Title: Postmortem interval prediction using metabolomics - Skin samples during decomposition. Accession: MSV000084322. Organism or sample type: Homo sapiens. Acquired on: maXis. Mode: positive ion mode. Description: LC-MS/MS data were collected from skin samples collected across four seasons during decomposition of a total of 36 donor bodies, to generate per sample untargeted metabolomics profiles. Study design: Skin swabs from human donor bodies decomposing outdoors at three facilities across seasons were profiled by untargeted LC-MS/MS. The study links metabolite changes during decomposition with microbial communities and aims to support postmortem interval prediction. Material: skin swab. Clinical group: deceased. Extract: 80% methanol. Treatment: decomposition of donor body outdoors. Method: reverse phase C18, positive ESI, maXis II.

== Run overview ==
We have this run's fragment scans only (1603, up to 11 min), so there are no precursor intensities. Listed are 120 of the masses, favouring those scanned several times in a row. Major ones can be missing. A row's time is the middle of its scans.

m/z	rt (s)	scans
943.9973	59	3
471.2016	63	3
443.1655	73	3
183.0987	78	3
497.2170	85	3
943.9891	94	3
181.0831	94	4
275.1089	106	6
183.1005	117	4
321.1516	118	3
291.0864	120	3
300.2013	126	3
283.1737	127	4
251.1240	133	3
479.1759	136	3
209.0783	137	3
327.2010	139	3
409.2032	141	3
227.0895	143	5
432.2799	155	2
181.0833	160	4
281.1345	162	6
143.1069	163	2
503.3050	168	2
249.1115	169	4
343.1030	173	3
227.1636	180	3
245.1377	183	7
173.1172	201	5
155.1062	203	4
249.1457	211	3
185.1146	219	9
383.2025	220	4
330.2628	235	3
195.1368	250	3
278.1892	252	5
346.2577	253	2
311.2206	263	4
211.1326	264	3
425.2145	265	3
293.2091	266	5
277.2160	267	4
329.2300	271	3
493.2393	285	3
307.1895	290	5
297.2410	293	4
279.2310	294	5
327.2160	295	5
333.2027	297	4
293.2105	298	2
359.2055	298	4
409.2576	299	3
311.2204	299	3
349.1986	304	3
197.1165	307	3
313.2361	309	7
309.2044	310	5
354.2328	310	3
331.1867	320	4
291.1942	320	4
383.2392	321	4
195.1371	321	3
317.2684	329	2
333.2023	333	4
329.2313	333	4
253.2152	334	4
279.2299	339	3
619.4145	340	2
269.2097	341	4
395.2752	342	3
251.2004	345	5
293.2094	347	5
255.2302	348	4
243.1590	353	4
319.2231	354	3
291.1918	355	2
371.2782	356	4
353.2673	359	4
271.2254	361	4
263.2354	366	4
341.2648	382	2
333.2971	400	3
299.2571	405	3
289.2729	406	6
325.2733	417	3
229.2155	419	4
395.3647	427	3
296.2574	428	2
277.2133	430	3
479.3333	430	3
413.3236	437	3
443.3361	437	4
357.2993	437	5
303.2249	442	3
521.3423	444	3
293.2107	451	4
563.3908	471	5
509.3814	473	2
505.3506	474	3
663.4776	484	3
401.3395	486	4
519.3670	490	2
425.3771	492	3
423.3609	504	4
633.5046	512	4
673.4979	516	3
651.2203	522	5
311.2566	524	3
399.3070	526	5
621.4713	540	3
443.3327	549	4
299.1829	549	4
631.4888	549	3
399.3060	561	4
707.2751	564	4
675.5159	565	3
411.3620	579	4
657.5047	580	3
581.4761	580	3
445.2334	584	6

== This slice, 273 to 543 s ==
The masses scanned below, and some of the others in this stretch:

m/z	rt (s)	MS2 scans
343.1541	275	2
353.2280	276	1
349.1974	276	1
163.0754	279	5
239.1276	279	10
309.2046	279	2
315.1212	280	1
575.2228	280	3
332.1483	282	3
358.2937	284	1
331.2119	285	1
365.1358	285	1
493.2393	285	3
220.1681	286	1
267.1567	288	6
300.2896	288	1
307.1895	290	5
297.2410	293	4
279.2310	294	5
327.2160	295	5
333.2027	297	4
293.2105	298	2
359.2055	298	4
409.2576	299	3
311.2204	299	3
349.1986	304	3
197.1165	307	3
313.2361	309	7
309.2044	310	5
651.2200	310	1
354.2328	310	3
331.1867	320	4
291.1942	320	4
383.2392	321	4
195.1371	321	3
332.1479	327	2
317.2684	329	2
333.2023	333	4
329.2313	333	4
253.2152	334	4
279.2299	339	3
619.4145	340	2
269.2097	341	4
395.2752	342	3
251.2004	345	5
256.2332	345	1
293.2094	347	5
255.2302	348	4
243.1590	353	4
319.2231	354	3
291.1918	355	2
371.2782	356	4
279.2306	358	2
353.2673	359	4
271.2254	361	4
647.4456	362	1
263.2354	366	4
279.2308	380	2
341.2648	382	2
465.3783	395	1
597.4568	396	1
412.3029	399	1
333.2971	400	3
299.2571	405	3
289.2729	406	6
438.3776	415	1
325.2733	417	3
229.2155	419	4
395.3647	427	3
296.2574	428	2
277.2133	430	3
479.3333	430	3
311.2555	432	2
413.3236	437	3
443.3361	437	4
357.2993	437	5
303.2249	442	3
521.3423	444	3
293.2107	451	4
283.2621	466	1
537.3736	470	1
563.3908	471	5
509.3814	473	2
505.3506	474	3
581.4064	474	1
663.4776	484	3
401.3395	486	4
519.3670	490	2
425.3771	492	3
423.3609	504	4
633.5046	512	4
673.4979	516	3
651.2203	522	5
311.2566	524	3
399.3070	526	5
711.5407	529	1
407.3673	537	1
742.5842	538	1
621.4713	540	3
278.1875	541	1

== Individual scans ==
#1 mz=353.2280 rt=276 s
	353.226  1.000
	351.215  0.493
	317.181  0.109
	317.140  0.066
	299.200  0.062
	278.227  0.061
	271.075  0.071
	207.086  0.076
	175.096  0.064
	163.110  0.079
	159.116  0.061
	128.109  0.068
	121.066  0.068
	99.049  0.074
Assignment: By mass alone: 128.109 C7H14NO+.

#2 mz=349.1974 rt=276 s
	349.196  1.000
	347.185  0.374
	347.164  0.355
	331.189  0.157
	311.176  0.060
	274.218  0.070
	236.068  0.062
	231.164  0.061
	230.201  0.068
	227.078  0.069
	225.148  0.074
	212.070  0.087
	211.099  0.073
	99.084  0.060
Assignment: Best ion formula, uncertain: C18H30NaO5+. Another ion of the same compound would help confirm this.

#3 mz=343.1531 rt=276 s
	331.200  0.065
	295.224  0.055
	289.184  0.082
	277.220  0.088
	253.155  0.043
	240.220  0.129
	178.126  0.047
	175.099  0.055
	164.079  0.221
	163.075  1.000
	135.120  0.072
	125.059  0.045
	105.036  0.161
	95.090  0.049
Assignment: Tentatively Di(propylene glycol) dibenzoate, CC(COCC(C)OC(=O)c1ccccc1)OC(=O)c1ccccc1 (C20H22O5, [M+H]+). Confidence 0.60.
Ranked candidates for C20H22O5 [M+H]+:
- 60% Di(propylene glycol) dibenzoate, CC(COCC(C)OC(=O)c1ccccc1)OC(=O)c1ccccc1
- 3% 2-(2-benzoyloxypropoxy)propyl benzoate, CC(COC(=O)c1ccccc1)OCC(C)OC(=O)c1ccccc1
- 37% none of these
Peak formulas, by exact mass:
- 163.075 C10H11O2+
- 125.059 C7H9O2+

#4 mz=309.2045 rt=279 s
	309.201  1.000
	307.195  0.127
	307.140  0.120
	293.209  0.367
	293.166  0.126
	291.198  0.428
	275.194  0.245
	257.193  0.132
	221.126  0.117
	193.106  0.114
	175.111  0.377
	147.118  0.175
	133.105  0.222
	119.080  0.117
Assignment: By mass alone: 119.080 C4H11N2O2+. Candidate ion formulas, none certain: C18H29O4+, score 0.20.

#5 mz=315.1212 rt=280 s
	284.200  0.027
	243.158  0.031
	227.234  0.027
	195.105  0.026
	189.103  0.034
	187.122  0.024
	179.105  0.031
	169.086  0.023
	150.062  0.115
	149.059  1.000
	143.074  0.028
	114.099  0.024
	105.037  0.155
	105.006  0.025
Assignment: [M+H]+ of C18H18O5, probably Diethylene glycol dibenzoate, O=C(OCCOCCOC(=O)c1ccccc1)c1ccccc1. A better scan would help confirm this. Confidence 0.87.
Ranked candidates for C18H18O5 [M+H]+:
- 87% Diethylene glycol dibenzoate, O=C(OCCOCCOC(=O)c1ccccc1)c1ccccc1
- 13% none of these
Peak formulas, by exact mass:
- 149.059 C9H9O2+

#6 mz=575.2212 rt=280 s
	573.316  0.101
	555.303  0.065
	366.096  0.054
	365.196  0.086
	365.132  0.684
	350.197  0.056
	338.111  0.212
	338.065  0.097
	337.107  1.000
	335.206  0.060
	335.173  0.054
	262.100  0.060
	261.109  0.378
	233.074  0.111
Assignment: Ion C31H36NaO9+, likely [M+Na]+ of C31H36O9; structure open. Confidence 0.74.
Peak formulas, by exact mass:
- 365.132 C20H22NaO5+
- 335.173 C15H27O8+
- 261.109 C13H18NaO4+

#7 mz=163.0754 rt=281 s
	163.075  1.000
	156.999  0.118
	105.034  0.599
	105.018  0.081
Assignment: Composition C10H11O2+; not identified further. May be an in-source fragment. Confidence 0.95.
Peak formulas, by exact mass:
- 163.075 C10H11O2+ precursor
- 105.034 C7H5O+ (C3H6O lost)

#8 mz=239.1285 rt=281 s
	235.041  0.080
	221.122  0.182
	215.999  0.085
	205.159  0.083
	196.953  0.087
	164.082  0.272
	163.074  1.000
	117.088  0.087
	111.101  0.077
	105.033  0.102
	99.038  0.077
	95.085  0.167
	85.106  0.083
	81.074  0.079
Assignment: Ion C13H19O4+, likely [M+H]+ of C13H18O4; structure open. A better scan would help confirm this. Confidence 0.88.
Ranked candidates for C13H18O4 [M+H]+:
- 30% 1-(2-hydroxypropoxy)propan-2-yl benzoate, CC(O)COCC(C)OC(=O)c1ccccc1
- 7% 1-(1-hydroxypropan-2-yloxy)propan-2-yl benzoate, CC(CO)OCC(C)OC(=O)c1ccccc1
- 63% none of these
Peak formulas, by exact mass:
- 163.074 C10H11O2+ (C3H8O2 lost)
- 105.033 C7H5O+
- 95.085 C7H11+

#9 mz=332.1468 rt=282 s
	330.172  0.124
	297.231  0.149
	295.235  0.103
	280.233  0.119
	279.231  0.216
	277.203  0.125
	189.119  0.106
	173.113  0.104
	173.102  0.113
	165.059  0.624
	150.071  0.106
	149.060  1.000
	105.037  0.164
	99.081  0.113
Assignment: Composition C18H22NO5+; not identified further. A better scan would help confirm this. Much of the strong signal is not assigned to this ion.

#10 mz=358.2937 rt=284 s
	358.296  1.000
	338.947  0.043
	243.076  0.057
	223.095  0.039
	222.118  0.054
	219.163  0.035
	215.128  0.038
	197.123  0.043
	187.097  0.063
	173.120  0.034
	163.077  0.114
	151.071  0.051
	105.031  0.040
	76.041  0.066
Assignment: Best ion formula, uncertain: C20H40NO4+. The call may need more than this one scan.

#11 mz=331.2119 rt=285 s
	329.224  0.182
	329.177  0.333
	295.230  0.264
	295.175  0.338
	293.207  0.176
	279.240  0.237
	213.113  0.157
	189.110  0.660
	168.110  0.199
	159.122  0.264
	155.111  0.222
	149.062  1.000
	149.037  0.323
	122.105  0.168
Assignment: Composition C17H31O6+; not identified further. A better scan would help confirm this. Much of the strong signal is not assigned to this ion.

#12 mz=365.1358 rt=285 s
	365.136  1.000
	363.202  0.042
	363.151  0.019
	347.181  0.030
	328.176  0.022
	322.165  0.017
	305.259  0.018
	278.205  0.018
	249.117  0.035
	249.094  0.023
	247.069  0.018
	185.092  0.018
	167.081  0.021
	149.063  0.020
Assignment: Composition C20H22NaO5+; not identified further. Another ion of the same compound would help confirm this.

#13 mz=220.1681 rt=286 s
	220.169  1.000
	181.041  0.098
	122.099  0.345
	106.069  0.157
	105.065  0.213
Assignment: Composition C14H22NO+; not identified further.

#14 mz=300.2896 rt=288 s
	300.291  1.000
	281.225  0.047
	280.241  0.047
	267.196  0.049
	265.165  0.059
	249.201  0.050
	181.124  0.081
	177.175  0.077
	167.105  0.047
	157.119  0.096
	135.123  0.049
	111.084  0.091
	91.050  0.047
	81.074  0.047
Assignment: Best ion formula, uncertain: C18H38NO2+.

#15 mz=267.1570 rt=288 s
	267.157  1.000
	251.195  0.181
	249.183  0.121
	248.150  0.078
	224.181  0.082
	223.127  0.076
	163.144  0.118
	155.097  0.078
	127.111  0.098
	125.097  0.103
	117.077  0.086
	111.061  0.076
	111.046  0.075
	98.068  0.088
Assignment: Best ion formula, uncertain: C15H23O4+. A better scan would help confirm this.

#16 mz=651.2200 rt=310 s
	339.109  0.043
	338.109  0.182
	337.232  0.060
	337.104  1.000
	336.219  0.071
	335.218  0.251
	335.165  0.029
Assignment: Composition C36H36NaO10+; not identified further. Confidence 0.98.

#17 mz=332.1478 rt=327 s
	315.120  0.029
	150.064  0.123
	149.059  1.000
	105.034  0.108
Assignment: Diethylene glycol dibenzoate, O=C(OCCOCCOC(=O)c1ccccc1)c1ccccc1; C18H18O5, [M+NH4]+. No standard was run. Confidence 0.97. Likely class: Benzene and substituted derivatives.
Ranked candidates for C18H18O5 [M+NH4]+:
- 97% Diethylene glycol dibenzoate, O=C(OCCOCCOC(=O)c1ccccc1)c1ccccc1
- 3% none of these
Peak formulas, by exact mass:
- 149.059 C9H9O2+
- 105.034 C7H5O+ benzoyl

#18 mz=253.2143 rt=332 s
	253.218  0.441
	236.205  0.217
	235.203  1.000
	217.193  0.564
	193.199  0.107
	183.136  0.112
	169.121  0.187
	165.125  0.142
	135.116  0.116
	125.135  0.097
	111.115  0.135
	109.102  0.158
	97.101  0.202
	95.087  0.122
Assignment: Composition C16H29O2+; not identified further. Confidence 0.99.
Peak formulas, by exact mass:
- 253.218 C16H29O2+ precursor
- 235.203 C16H27O+ (H2O lost)
- 217.193 C16H25+ (2 H2O lost)
- 183.136 C11H19O2+ (C5H10 lost)
- 169.121 C10H17O2+ (C6H12 lost)
- 135.116 C10H15+
- 111.115 C8H15+
- 109.102 C8H13+
- 97.101 C7H13+
- 95.087 C7H11+

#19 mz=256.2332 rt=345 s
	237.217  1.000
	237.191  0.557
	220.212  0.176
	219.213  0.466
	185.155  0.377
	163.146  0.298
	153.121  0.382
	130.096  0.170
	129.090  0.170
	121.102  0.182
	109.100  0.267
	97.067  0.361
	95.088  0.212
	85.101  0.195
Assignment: Best ion formula, uncertain: C16H31O2+. The selected precursor is its M+1 isotope peak.

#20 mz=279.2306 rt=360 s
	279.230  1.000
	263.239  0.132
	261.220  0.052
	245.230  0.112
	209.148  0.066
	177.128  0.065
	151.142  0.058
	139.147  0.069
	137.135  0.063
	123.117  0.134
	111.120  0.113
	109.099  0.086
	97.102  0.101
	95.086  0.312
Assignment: Composition C18H31O2+; not identified further. Confidence 0.99.
Peak formulas, by exact mass:
- 279.230 C18H31O2+ precursor
- 261.220 C18H29O+ (H2O lost)
- 177.128 C12H17O+
- 139.147 C10H19+
- 123.117 C9H15+
- 97.102 C7H13+
- 95.086 C7H11+

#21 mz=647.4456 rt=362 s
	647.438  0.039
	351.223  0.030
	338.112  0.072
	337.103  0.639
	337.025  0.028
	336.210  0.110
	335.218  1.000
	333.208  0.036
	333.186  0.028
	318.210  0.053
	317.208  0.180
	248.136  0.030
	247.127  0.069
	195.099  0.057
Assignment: Composition C36H64NaO8+; not identified further. Confidence 0.95.
Peak formulas, by exact mass:
- 335.218 C18H32NaO4+
- 317.208 C18H30NaO3+
- 195.099 C9H16NaO3+

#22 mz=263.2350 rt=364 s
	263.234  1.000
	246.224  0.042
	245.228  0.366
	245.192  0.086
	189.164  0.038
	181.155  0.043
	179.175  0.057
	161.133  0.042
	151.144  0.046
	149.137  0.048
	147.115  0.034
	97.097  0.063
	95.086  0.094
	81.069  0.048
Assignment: Composition C18H31O+; not identified further. Confidence 0.96.
Peak formulas, by exact mass:
- 263.234 C18H31O+ precursor
- 245.228 C18H29+ (H2O lost)
- 189.164 C14H21+ (C4H10O lost)
- 161.133 C12H17+
- 95.086 C7H11+
- 81.069 C6H9+

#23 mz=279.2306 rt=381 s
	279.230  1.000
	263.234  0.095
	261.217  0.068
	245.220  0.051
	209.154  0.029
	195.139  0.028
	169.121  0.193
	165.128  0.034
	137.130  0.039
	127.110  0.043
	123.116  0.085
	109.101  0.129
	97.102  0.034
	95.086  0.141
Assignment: Composition C18H31O2+; not identified further. Confidence 1.00.
Peak formulas, by exact mass:
- 279.230 C18H31O2+ precursor
- 209.154 C13H21O2+ (C5H10 lost)
- 195.139 C12H19O2+ (C6H12 lost)
- 169.121 C10H17O2+
- 165.128 C11H17O+
- 123.116 C9H15+
- 109.101 C8H13+
- 97.102 C7H13+
- 95.086 C7H11+

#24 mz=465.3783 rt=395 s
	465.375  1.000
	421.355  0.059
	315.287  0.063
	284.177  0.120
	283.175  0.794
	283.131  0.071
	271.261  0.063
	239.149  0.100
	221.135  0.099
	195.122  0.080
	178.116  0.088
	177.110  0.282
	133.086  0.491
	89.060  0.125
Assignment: Ion C25H53O7+, likely [M+H]+ of C25H52O7; structure open. Confidence 0.96.
Ranked candidates for C25H52O7 [M+H]+:
- 34% CCCCCCCCCCCCCOCCOCCOCCOCCOCCOCCO
- 13% CC(C)CCCCCCCCCCOCCOCCOCCOCCOCCOCCO
- 53% none of these
Peak formulas, by exact mass:
- 465.375 C25H53O7+ precursor
- 421.355 C23H49O6+ (C2H4O lost)
- 315.287 C19H39O3+
- 283.175 C12H27O7+
- 271.261 C17H35O2+
- 239.149 C10H23O6+
- 195.122 C8H19O5+

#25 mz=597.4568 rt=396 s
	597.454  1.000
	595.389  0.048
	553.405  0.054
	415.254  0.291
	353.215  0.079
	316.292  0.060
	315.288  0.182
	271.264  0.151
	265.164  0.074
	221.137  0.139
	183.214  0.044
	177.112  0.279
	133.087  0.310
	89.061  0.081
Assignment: Ion C31H65O10+, likely [M+H]+ of C31H64O10; structure open. Confidence 0.94. Likely class: Organooxygen compounds.
Ranked candidates for C31H64O10 [M+H]+:
- 16% CCCCCCCCCCCCCOCCOCCOCCOCCOCCOCCOCCOCCOCCO
- 5% CC(C)CCCCCCCCCCOCCOCCOCCOCCOCCOCCOCCOCCOCCO
- 79% none of these
Peak formulas, by exact mass:
- 597.454 C31H65O10+ precursor
- 415.254 C18H39O10+
- 353.215 C16H33O8+
- 315.288 C19H39O3+
- 271.264 C17H35O2+
- 265.164 C12H25O6+
- 221.137 C10H21O5+
- 177.112 C8H17O4+
- 133.087 C6H13O3+
- 89.061 C4H9O2+

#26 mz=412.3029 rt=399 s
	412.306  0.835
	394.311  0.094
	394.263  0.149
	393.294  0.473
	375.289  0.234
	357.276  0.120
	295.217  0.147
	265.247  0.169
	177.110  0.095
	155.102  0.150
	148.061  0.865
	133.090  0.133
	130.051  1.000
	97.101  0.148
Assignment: Ion C23H42NO5+, likely [M+H]+ of C23H41NO5; structure open. Confidence 0.90. Likely class: Carboxylic acids and derivatives.
Peak formulas, by exact mass:
- 412.306 C23H42NO5+ precursor
- 148.061 C5H10NO4+
- 130.051 C5H8NO3+
- 97.101 C7H13+

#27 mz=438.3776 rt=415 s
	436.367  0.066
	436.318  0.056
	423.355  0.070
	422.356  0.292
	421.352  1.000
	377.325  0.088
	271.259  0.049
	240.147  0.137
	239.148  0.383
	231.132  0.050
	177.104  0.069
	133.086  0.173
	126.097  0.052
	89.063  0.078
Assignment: Ion C23H52NO6+, likely [M+NH4]+ of C23H48O6; structure open. Confidence 0.91. Likely class: Organooxygen compounds.
Ranked candidates for C23H48O6 [M+NH4]+:
- 37% 2-[2-[2-[2-(2-tridecoxyethoxy)ethoxy]ethoxy]ethoxy]ethanol, CCCCCCCCCCCCCOCCOCCOCCOCCOCCO
- 3% CCCCCCCCCCC(C)COCCOCCOCCOCCOCCO (in silico)
- 60% none of these
Peak formulas, by exact mass:
- 421.352 C23H49O6+ (NH3 lost)
- 377.325 C21H45O5+ (C2H7NO lost)
- 239.148 C10H23O6+

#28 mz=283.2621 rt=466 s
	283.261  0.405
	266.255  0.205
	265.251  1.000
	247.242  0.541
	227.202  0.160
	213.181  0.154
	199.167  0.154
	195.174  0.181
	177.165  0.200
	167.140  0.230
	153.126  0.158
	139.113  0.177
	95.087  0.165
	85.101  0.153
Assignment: Composition C18H35O2+; not identified further. Confidence 1.00.
Peak formulas, by exact mass:
- 283.261 C18H35O2+ precursor
- 265.251 C18H33O+ (H2O lost)
- 247.242 C18H31+ (2 H2O lost)
- 227.202 C14H27O2+ (C4H8 lost)
- 195.174 C13H23O+ (C5H12O lost)
- 153.126 C10H17O+
- 139.113 C9H15O+
- 95.087 C7H11+
- 85.101 C6H13+

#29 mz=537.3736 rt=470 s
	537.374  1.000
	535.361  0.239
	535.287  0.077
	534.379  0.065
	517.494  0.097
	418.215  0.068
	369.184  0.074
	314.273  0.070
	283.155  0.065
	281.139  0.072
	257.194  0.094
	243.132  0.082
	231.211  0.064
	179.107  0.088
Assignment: No confident match or formula.

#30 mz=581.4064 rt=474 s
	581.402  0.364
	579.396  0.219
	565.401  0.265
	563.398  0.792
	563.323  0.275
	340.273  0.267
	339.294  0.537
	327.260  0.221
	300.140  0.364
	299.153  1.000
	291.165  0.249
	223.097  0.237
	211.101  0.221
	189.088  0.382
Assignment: Losses from the precursor: H2O to 563.398. Candidate ion formulas, none certain: C31H57N4O4S+, score 0.13.

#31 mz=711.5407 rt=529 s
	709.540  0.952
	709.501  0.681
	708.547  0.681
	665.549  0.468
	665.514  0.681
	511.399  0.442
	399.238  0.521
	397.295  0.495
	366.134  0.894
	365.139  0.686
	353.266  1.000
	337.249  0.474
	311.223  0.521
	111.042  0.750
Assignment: Best ion formula, uncertain: C41H75O9+. Another ion of the same compound would help confirm this.

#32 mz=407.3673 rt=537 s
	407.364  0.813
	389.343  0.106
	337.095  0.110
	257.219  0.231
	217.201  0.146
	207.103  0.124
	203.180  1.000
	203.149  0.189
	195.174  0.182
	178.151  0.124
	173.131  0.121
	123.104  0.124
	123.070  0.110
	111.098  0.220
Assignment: Best ion formula, uncertain: C30H47+. A better scan would help confirm this.

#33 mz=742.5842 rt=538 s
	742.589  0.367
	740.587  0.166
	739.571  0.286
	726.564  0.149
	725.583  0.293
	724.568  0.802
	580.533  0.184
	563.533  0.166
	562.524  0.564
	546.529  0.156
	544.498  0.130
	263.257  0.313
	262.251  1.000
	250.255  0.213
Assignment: Ion C42H80NO9+, likely [M+H]+ of C42H79NO9; structure open. Confidence 0.75. Likely class: Sphingolipids.
Peak formulas, by exact mass:
- 724.568 C42H78NO8+ (H2O lost)
- 580.533 C36H70NO4+
- 562.524 C36H68NO3+
- 546.529 C36H68NO2+
- 544.498 C32H66NO5+
- 262.251 C18H32N+
- 250.255 C17H32N+

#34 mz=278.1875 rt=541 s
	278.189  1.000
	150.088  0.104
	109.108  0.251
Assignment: Composition C20H24N+; not identified further. A better scan would help confirm this.

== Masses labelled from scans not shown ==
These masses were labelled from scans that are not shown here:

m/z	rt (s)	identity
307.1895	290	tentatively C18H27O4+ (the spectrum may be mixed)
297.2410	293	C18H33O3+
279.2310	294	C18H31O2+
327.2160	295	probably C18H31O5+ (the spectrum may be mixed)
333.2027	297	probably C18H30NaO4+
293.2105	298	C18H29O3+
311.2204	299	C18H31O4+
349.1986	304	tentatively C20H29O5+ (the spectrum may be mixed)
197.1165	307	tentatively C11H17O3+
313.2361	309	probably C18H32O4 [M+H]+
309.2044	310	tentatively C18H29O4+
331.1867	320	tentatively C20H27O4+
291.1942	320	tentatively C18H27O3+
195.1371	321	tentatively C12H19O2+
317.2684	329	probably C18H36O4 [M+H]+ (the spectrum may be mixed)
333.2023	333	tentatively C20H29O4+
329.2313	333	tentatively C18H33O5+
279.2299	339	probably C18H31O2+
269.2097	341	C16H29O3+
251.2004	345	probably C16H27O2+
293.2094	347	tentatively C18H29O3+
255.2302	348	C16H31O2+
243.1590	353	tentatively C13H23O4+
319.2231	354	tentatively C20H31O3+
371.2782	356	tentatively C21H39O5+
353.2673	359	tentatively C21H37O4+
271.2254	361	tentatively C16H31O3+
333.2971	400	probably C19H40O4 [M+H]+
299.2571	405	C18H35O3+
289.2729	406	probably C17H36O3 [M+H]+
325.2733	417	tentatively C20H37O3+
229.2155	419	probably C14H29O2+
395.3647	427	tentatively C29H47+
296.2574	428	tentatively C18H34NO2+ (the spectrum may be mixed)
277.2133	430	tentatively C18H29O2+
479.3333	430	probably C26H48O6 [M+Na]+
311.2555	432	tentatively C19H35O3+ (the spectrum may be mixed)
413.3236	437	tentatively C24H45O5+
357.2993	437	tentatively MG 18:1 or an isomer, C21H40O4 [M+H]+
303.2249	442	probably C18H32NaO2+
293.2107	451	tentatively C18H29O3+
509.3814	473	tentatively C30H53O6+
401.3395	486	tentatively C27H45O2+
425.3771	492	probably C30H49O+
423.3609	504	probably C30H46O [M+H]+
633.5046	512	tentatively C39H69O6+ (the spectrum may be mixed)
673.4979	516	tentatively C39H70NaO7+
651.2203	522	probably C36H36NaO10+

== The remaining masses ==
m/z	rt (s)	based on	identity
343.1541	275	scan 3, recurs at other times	tentatively Di(propylene glycol) dibenzoate, C20H22O5 [M+H]+, usually a lab contaminant (perhaps background, or a peak's tail)
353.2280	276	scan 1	unknown
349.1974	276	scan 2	tentatively C18H30NaO5+
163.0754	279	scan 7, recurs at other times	C10H11O2+ (perhaps background, or a peak's tail)
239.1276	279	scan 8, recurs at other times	probably C13H18O4 [M+H]+ (perhaps background, or a peak's tail)
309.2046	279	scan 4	unknown
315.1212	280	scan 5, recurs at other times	likely Diethylene glycol dibenzoate, C18H18O5 [M+H]+, usually a lab contaminant (perhaps background, or a peak's tail)
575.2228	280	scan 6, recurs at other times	probably C31H36O9 [M+Na]+ (perhaps background, or a peak's tail)
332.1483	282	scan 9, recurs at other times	probably C18H22NO5+ (the spectrum may be mixed) (perhaps background, or a peak's tail)
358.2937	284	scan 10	tentatively C20H40NO4+
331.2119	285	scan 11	probably C17H31O6+ (the spectrum may be mixed)
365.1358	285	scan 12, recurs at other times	probably C20H22NaO5+ (perhaps background, or a peak's tail)
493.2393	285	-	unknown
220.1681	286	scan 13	probably C14H22NO+
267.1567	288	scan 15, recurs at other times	tentatively C15H23O4+ (perhaps background, or a peak's tail)
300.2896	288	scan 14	tentatively C18H38NO2+
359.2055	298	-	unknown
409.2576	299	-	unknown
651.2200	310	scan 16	C36H36NaO10+
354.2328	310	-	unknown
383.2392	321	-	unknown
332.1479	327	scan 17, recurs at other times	Diethylene glycol dibenzoate, C18H18O5 [M+NH4]+, usually a lab contaminant (perhaps background, or a peak's tail)
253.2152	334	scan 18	C16H29O2+
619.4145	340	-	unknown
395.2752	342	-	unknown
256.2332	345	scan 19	perhaps an isotope peak of C16H31O2+
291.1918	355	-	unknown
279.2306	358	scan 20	C18H31O2+
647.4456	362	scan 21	C36H64NaO8+
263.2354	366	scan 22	C18H31O+
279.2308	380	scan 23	C18H31O2+
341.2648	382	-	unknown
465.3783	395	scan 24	probably C25H52O7 [M+H]+
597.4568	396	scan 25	probably C31H64O10 [M+H]+
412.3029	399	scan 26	probably C23H41NO5 [M+H]+
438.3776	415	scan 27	probably C23H48O6 [M+NH4]+, in a PEG-type series, so probably a contaminant
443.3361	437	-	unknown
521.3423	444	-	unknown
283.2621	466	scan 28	C18H35O2+
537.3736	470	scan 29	unknown
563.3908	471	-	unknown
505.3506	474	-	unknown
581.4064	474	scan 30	unknown
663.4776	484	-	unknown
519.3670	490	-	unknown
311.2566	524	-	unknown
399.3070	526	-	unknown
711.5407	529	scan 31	tentatively C41H75O9+
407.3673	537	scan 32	tentatively C30H47+
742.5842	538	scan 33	probably C42H79NO9 [M+H]+
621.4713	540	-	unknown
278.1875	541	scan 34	probably C20H24N+